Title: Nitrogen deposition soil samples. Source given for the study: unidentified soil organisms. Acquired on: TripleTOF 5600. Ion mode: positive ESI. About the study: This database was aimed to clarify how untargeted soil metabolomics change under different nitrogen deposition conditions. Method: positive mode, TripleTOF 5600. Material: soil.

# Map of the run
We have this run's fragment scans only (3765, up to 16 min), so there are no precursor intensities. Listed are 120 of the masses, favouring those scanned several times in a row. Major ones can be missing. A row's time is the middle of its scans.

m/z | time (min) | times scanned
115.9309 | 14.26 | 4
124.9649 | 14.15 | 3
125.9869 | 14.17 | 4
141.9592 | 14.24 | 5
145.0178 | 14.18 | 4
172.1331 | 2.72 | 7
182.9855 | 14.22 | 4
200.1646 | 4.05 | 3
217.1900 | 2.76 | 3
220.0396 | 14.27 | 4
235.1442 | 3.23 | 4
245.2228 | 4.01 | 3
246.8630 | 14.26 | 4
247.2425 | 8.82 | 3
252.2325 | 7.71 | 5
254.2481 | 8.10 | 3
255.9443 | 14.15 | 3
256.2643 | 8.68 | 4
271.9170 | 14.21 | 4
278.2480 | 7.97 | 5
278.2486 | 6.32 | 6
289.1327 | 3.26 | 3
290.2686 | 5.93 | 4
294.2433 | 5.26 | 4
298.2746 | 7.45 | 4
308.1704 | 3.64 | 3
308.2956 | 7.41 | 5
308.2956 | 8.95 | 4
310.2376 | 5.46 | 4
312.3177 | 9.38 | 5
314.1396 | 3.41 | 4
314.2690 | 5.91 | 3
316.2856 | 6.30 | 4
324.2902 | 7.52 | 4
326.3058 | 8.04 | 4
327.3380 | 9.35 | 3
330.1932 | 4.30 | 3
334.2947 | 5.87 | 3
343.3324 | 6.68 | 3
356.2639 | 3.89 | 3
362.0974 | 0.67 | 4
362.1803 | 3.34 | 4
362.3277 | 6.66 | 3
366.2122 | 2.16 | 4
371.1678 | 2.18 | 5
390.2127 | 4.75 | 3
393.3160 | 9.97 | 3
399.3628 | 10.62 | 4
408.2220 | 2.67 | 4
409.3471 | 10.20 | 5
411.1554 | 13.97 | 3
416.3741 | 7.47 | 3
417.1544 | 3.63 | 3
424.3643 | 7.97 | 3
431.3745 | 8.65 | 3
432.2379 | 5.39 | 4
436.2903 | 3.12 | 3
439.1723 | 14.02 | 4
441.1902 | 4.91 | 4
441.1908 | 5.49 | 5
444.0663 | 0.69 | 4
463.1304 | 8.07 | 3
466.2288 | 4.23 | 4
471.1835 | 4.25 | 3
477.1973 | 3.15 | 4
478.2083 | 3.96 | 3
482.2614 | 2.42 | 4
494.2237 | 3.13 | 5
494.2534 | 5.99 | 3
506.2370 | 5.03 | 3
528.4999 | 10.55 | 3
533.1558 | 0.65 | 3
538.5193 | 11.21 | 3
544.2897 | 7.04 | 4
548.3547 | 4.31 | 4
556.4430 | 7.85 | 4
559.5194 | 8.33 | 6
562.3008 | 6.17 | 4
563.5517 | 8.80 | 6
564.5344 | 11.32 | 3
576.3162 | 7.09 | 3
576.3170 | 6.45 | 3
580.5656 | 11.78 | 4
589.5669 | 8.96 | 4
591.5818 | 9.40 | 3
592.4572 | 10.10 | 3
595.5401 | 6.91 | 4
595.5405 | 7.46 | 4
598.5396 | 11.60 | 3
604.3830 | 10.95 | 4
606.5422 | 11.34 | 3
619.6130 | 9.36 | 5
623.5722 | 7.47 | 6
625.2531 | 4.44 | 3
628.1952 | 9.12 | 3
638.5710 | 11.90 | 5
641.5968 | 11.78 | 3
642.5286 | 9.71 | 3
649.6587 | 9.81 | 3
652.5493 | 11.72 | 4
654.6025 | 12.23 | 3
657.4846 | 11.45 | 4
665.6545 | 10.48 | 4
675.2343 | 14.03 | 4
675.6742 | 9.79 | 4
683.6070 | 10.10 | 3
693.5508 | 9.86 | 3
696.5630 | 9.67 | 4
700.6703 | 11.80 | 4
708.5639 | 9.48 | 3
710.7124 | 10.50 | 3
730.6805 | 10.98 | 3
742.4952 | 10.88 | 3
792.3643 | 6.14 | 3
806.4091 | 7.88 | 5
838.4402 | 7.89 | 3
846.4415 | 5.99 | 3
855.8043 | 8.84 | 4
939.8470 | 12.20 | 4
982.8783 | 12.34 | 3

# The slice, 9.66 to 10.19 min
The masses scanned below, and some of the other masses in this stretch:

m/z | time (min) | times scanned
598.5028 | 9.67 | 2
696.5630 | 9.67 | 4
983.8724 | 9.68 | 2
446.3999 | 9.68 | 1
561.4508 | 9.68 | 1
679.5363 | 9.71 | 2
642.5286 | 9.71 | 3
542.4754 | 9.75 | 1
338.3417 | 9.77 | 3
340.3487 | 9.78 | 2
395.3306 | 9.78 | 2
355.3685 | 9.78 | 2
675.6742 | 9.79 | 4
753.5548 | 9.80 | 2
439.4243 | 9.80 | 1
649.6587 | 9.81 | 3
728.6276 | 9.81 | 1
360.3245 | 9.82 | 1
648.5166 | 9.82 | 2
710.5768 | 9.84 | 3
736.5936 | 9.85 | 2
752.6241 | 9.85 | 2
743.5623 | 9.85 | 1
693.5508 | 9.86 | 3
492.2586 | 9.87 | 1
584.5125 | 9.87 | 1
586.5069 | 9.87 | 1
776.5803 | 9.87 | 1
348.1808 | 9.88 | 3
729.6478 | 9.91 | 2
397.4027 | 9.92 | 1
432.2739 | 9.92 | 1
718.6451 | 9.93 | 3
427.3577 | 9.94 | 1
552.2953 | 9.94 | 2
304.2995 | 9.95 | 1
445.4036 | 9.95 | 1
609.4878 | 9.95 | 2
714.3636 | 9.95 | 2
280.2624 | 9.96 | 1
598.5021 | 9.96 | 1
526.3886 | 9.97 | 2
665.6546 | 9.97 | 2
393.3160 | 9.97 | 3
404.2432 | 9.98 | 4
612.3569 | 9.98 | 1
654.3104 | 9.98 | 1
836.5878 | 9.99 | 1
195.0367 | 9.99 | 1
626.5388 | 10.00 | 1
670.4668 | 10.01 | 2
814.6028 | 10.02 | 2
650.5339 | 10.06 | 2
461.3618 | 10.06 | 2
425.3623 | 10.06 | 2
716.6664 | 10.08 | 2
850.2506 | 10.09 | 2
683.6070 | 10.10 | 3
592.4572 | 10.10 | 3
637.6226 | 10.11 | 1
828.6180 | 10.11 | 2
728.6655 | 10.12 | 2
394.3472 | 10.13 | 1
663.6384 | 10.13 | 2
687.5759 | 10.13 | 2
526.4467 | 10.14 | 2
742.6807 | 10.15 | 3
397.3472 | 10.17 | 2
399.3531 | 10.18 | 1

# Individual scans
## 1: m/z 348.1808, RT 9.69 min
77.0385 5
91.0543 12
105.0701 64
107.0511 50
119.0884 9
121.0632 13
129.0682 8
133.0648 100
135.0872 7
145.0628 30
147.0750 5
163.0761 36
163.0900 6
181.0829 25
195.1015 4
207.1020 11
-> C19H26NO5+; most likely C19H22O5 as [M+NH4]+. No structure assigned. Estimated probability 0.73.
Peak assignments: 77.0385 C6H5+; 91.0543 C7H7+; 105.0701 C8H9+; 133.0648 C9H9O+; 163.0761 C10H11O2+; 195.1015 C11H15O3+; 207.1020 C12H15O3+
Possible structures for C19H22O5 [M+NH4]+ (probability): OCC(O)COc1ccc(Cc2ccc(OCC3CO3)cc2)cc1 (18%); OCC(O)COc1ccccc1Cc1ccccc1OCC1CO1 (6%); OCC(O)COc1ccccc1Cc1ccc(OCC2CO2)cc1 (5%); not listed (71%)

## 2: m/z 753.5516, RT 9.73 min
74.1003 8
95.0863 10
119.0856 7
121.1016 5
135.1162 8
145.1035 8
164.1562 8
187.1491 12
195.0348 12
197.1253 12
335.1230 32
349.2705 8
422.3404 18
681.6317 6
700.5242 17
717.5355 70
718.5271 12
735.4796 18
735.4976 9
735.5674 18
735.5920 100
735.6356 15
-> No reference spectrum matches. No formula scored well. Mass differences fit 2 H2O to 717.5355. Fragments with one fitting formula: 95.0863 C7H11+.

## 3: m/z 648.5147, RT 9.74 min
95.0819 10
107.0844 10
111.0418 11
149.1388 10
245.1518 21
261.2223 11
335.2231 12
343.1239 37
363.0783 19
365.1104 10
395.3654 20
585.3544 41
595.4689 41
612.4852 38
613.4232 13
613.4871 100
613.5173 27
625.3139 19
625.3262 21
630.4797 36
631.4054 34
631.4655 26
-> Ion formula probably C39H70NO6+. This scan alone may not settle the call.

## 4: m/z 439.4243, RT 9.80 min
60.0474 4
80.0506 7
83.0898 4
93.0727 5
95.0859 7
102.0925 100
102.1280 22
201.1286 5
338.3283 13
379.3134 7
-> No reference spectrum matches. Ranked ion formulas (unconfirmed): C27H55N2O2+ 0.30. Fragments with one fitting formula: 102.1280 C6H16N+, 95.0859 C7H11+, 80.0506 C5H6N+.

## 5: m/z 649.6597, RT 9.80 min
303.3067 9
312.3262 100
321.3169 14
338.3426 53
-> Ion formula probably C42H85N2O2+. Estimated probability 0.62.
Peak assignments: 303.3067 C22H39+; 312.3262 C20H42NO+; 321.3169 C22H41O+; 338.3426 C22H44NO+

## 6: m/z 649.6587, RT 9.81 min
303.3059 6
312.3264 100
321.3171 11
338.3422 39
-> Ion formula probably C42H85N2O2+. Estimated probability 0.62.
Peak assignments: 303.3059 C22H39+; 312.3264 C20H42NO+; 321.3171 C22H41O+; 338.3422 C22H44NO+

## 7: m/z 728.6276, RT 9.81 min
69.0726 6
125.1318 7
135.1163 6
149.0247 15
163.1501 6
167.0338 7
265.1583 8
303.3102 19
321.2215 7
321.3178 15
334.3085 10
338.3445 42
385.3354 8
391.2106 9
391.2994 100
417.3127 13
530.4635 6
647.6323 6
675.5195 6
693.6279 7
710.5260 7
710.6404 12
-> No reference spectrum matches. No formula scored well. Fragments with one fitting formula: 125.1318 C9H17+.

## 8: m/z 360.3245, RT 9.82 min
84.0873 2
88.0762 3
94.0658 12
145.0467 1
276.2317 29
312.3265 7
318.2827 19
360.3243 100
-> C24H42NO+; most likely C24H41NO as [M+H]+. No structure assigned. Estimated probability 0.98. Class: Benzene and substituted derivatives.
Peak assignments: 88.0762 C4H10NO+; 94.0658 C6H8N+; 276.2317 C18H30NO+ (C6H12 lost); 318.2827 C21H36NO+ (C3H6 lost); 360.3243 precursor
Possible structures for C24H41NO [M+H]+ (probability): CCCCCCCCCCCC(=O)Nc1c(C(C)C)cccc1C(C)C (in silico) (17%); not listed (83%)

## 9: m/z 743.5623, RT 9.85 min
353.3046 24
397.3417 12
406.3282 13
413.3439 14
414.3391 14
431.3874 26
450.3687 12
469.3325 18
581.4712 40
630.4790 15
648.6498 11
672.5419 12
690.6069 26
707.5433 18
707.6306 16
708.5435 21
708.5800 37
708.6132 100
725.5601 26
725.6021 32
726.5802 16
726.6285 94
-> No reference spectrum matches. No formula scored well. Mass differences fit 2 H2O to 707.5433.

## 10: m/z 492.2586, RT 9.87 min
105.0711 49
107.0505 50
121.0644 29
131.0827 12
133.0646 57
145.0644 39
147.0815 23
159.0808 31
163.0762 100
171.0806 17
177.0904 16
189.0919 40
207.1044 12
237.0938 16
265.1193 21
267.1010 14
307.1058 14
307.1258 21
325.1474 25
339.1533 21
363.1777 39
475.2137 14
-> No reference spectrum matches. No formula scored well.

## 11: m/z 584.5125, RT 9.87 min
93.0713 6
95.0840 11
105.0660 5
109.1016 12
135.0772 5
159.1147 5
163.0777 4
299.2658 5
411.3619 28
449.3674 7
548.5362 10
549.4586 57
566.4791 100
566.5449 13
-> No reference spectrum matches. No formula scored well. Fragments with one fitting formula: 109.1016 C8H13+, 93.0713 C7H9+.

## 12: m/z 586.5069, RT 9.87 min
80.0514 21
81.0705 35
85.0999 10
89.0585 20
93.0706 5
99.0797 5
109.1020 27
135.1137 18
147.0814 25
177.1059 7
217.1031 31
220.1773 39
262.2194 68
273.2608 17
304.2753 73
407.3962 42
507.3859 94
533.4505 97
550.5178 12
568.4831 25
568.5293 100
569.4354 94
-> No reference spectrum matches. No formula scored well. Fragments with one fitting formula: 109.1020 C8H13+, 93.0706 C7H9+, 89.0585 C4H9O2+, 85.0999 C6H13+, 81.0705 C6H9+. Often a marker: 89.0585 (polyethylene glycol unit); isomers are possible.

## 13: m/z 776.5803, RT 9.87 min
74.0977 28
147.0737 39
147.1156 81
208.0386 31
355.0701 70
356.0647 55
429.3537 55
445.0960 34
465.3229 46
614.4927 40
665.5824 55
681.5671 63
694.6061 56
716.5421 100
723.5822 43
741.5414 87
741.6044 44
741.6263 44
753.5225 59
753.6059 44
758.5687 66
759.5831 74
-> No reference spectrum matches. No formula scored well. Mass differences fit H2O to 758.5687, H2O + NH3 to 741.5414. Fragments with one fitting formula: 74.0977 C4H12N+.

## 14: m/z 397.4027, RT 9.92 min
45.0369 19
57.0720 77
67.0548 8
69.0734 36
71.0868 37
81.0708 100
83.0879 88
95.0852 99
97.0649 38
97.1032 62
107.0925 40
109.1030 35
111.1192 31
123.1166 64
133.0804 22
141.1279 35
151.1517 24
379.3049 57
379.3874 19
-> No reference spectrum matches. No formula scored well. Fragments with one fitting formula: 81.0708 C6H9+, 71.0868 C5H11+, 67.0548 C5H7+.

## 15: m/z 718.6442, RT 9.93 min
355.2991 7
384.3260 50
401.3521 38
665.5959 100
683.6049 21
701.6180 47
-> C44H84N3O4+; most likely C44H80N2O4 as [M+NH4]+. No structure assigned. Estimated probability 0.72.
Peak assignments: 401.3521 C26H45N2O+; 665.5959 C44H77N2O2+ (2 H2O + NH3 lost); 683.6049 C44H79N2O3+ (H2O + NH3 lost); 701.6180 C44H81N2O4+ (NH3 lost)

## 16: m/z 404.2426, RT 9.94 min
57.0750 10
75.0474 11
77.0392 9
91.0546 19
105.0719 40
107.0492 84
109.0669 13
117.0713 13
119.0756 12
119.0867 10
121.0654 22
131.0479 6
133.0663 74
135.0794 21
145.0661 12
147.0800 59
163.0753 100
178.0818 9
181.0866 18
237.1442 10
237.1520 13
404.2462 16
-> C23H34NO5+; most likely C23H33NO5 as [M+H]+. No structure assigned. Estimated probability 0.88.
Peak assignments: 77.0392 C6H5+; 91.0546 C7H7+; 107.0492 C7H7O+; 117.0713 C9H9+; 119.0867 C9H11+; 121.0654 C8H9O+; 131.0479 C9H7O+; 133.0663 C9H9O+; 135.0794 C9H11O+; 145.0661 C10H9O+; 147.0800 C10H11O+; 163.0753 C10H11O2+; 181.0866 C10H13O3+; 404.2462 precursor

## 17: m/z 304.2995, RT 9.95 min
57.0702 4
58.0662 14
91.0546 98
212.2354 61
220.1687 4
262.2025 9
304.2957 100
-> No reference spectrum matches. No formula scored well. Fragments with one fitting formula: 91.0546 C7H7+, 58.0662 C3H8N+. Often a marker: 91.0546 (benzyl or tropylium); isomers are possible.

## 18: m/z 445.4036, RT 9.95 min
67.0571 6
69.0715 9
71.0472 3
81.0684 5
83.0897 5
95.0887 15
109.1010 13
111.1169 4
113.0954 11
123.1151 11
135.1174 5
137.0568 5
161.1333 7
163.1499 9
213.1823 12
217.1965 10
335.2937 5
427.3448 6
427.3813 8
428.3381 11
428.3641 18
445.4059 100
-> Ion formula probably C30H53O2+.

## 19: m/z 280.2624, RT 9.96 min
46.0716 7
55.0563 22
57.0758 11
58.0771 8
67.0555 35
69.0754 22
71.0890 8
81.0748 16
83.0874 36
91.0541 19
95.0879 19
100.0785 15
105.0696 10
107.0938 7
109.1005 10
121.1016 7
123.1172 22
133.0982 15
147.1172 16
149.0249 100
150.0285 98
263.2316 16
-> Ion formula probably C18H34NO+. This scan alone may not settle the call. Some main peaks are unassigned, so the spectrum may be mixed.

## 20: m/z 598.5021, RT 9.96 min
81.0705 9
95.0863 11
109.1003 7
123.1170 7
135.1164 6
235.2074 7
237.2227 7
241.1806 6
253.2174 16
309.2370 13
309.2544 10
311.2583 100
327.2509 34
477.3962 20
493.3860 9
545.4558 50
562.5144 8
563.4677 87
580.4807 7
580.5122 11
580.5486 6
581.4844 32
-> Ion formula probably C35H68NO6+.
Peak assignments: 81.0705 C6H9+; 95.0863 C7H11+; 109.1003 C8H13+; 123.1170 C9H15+; 135.1164 C10H15+; 235.2074 C16H27O+; 237.2227 C16H29O+; 241.1806 C14H25O3+; 253.2174 C16H29O2+; 311.2583 C19H35O3+; 327.2509 C19H35O4+; 545.4558 C35H61O4+ (2 H2O + NH3 lost); 563.4677 C35H63O5+ (H2O + NH3 lost); 581.4844 C35H65O6+ (NH3 lost)

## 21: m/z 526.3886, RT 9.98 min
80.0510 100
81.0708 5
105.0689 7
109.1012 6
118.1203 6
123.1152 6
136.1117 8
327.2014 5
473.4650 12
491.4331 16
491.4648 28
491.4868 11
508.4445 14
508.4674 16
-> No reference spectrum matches. No formula scored well. Fragments with one fitting formula: 81.0708 C6H9+, 80.0510 C5H6N+.

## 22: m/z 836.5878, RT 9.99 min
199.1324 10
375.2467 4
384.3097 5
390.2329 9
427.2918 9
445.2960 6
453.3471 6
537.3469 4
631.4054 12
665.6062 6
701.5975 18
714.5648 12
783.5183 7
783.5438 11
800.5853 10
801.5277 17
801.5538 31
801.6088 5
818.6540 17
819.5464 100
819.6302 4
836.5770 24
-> Ion formula probably C47H82NO11+. This scan alone may not settle the call.

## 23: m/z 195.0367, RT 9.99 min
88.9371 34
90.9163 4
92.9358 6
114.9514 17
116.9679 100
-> Reads as inorganic or metal-containing ion. Estimated probability 0.80.

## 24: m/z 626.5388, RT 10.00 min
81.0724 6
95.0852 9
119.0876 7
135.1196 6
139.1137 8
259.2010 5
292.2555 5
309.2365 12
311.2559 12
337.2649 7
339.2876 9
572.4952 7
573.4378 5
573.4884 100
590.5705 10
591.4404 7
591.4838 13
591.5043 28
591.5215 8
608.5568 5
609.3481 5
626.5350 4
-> Ion formula probably C37H72NO6+. Estimated probability 0.68.
Peak assignments: 95.0852 C7H11+; 311.2559 C19H35O3+; 339.2876 C21H39O3+; 572.4952 C33H66NO6+ (C4H6 lost); 573.4884 C37H65O4+ (2 H2O + NH3 lost); 591.5043 C37H67O5+ (H2O + NH3 lost); 626.5350 precursor

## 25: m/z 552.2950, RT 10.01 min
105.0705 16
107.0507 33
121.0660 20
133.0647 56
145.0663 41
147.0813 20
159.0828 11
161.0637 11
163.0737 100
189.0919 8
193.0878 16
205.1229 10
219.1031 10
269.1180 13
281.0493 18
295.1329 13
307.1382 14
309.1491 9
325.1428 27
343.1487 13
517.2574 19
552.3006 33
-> Ion formula probably C32H42NO7+. This scan alone may not settle the call. Estimated probability 0.79.
Peak assignments: 105.0705 C8H9+; 107.0507 C7H7O+; 121.0660 C8H9O+; 133.0647 C9H9O+; 145.0663 C10H9O+; 147.0813 C10H11O+; 189.0919 C12H13O2+; 193.0878 C11H13O3+; 205.1229 C13H17O2+; 219.1031 C13H15O3+; 269.1180 C17H17O3+; 295.1329 C19H19O3+; 309.1491 C20H21O3+; 325.1428 C20H21O4+; 517.2574 C32H37O6+ (H2O + NH3 lost); 552.3006 precursor

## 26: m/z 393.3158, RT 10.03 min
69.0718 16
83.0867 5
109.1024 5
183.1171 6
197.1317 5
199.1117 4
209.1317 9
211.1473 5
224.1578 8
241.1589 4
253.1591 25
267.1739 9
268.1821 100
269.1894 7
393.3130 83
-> [M+H]+ of C28H40O; best candidate, uncertain: Ergosta-4,6,8(14),22-tetraen-3-one, CC(C)C(C)C=CC(C)C1CCC2=C3C=CC4=CC(=O)CCC4(C)C3CCC21C. Estimated probability 0.66.
Peak assignments: 83.0867 C6H11+; 109.1024 C8H13+; 183.1171 C14H15+; 197.1317 C15H17+; 199.1117 C14H15O+; 209.1317 C16H17+; 211.1473 C16H19+; 241.1589 C17H21O+; 253.1591 C18H21O+; 267.1739 C19H23O+; 269.1894 C19H25O+; 393.3130 precursor
Possible structures for C28H40O [M+H]+ (probability): Ergosta-4,6,8(14),22-tetraen-3-one, CC(C)C(C)C=CC(C)C1CCC2=C3C=CC4=CC(=O)CCC4(C)C3CCC21C (66%); not listed (34%)

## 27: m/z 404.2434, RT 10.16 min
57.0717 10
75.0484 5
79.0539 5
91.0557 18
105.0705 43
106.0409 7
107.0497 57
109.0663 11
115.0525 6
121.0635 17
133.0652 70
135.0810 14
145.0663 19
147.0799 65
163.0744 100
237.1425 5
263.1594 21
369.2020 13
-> Composition C23H34NO5+; not identified further. Estimated probability 0.98.
Peak assignments: 79.0539 C6H7+; 91.0557 C7H7+; 105.0705 C8H9+; 107.0497 C7H7O+; 109.0663 C7H9O+; 121.0635 C8H9O+; 133.0652 C9H9O+; 135.0810 C9H11O+; 145.0663 C10H9O+; 147.0799 C10H11O+; 163.0744 C10H11O2+

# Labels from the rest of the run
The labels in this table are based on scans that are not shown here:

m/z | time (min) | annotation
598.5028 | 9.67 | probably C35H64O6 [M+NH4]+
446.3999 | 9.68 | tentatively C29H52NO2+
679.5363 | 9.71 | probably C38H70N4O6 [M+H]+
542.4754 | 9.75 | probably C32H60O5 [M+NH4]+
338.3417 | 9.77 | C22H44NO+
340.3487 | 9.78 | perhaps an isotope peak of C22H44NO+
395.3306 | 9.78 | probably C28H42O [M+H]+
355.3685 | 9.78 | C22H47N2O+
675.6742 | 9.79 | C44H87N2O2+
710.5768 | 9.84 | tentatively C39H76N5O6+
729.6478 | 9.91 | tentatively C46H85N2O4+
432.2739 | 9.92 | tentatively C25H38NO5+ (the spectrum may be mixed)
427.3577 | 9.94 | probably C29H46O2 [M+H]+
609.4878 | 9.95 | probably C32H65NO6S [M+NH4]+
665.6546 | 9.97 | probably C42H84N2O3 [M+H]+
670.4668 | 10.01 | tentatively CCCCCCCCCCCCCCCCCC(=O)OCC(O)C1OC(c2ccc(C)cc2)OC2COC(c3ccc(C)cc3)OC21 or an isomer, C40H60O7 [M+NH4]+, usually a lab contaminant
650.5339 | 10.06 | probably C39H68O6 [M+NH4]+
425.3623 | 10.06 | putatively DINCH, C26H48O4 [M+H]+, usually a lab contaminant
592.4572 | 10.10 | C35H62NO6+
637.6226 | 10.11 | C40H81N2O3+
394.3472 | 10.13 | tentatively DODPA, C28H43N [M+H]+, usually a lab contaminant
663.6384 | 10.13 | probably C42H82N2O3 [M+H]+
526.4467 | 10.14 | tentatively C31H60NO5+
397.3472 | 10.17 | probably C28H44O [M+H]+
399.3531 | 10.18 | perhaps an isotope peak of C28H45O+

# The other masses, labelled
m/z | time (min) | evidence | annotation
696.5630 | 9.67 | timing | probably [M+NH4]+ of the molecule that gives 679.5363 (C38H70N4O6)
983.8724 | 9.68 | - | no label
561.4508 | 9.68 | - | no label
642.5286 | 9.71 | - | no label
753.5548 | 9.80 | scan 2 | no label
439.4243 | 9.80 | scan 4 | no label
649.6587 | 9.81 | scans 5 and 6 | tentatively C42H85N2O2+
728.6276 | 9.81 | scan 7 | no label
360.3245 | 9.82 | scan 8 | probably C24H41NO [M+H]+
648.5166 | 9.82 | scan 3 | tentatively C39H70NO6+
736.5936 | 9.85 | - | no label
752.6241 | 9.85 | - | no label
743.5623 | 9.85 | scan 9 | no label
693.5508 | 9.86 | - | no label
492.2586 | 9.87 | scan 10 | no label
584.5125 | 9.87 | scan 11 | no label
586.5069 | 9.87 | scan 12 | no label
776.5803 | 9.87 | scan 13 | no label
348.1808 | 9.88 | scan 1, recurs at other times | probably C19H22O5 [M+NH4]+ (perhaps background, or a peak's tail)
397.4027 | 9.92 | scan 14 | no label
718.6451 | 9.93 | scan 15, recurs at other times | probably C44H80N2O4 [M+NH4]+ (perhaps background, or a peak's tail)
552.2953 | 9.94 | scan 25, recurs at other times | tentatively C32H42NO7+ (perhaps background, or a peak's tail)
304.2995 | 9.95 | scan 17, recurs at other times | no label (perhaps background, or a peak's tail)
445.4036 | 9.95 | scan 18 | tentatively C30H53O2+
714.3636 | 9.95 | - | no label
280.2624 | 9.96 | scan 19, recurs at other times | tentatively C18H34NO+ (the spectrum may be mixed) (perhaps background, or a peak's tail)
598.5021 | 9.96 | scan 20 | tentatively C35H68NO6+
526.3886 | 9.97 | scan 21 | no label
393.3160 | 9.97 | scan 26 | tentatively Ergosta-4,6,8(14),22-tetraen-3-one, C28H40O [M+H]+
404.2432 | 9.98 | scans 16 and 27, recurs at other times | probably C23H33NO5 [M+H]+ (perhaps background, or a peak's tail)
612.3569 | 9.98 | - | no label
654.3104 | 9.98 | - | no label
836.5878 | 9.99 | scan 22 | tentatively C47H82NO11+
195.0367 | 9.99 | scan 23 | probably an inorganic or metal-containing ion
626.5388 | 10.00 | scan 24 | tentatively C37H72NO6+
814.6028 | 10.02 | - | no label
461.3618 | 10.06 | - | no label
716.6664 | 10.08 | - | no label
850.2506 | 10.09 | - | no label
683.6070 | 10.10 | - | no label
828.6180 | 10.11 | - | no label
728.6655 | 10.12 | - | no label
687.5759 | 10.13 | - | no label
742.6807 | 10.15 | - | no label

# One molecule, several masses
- At 9.71 min, 2 masses probably come from one molecule, C38H70N4O6: 679.5363 [M+H]+ and 696.5630 [M+NH4]+.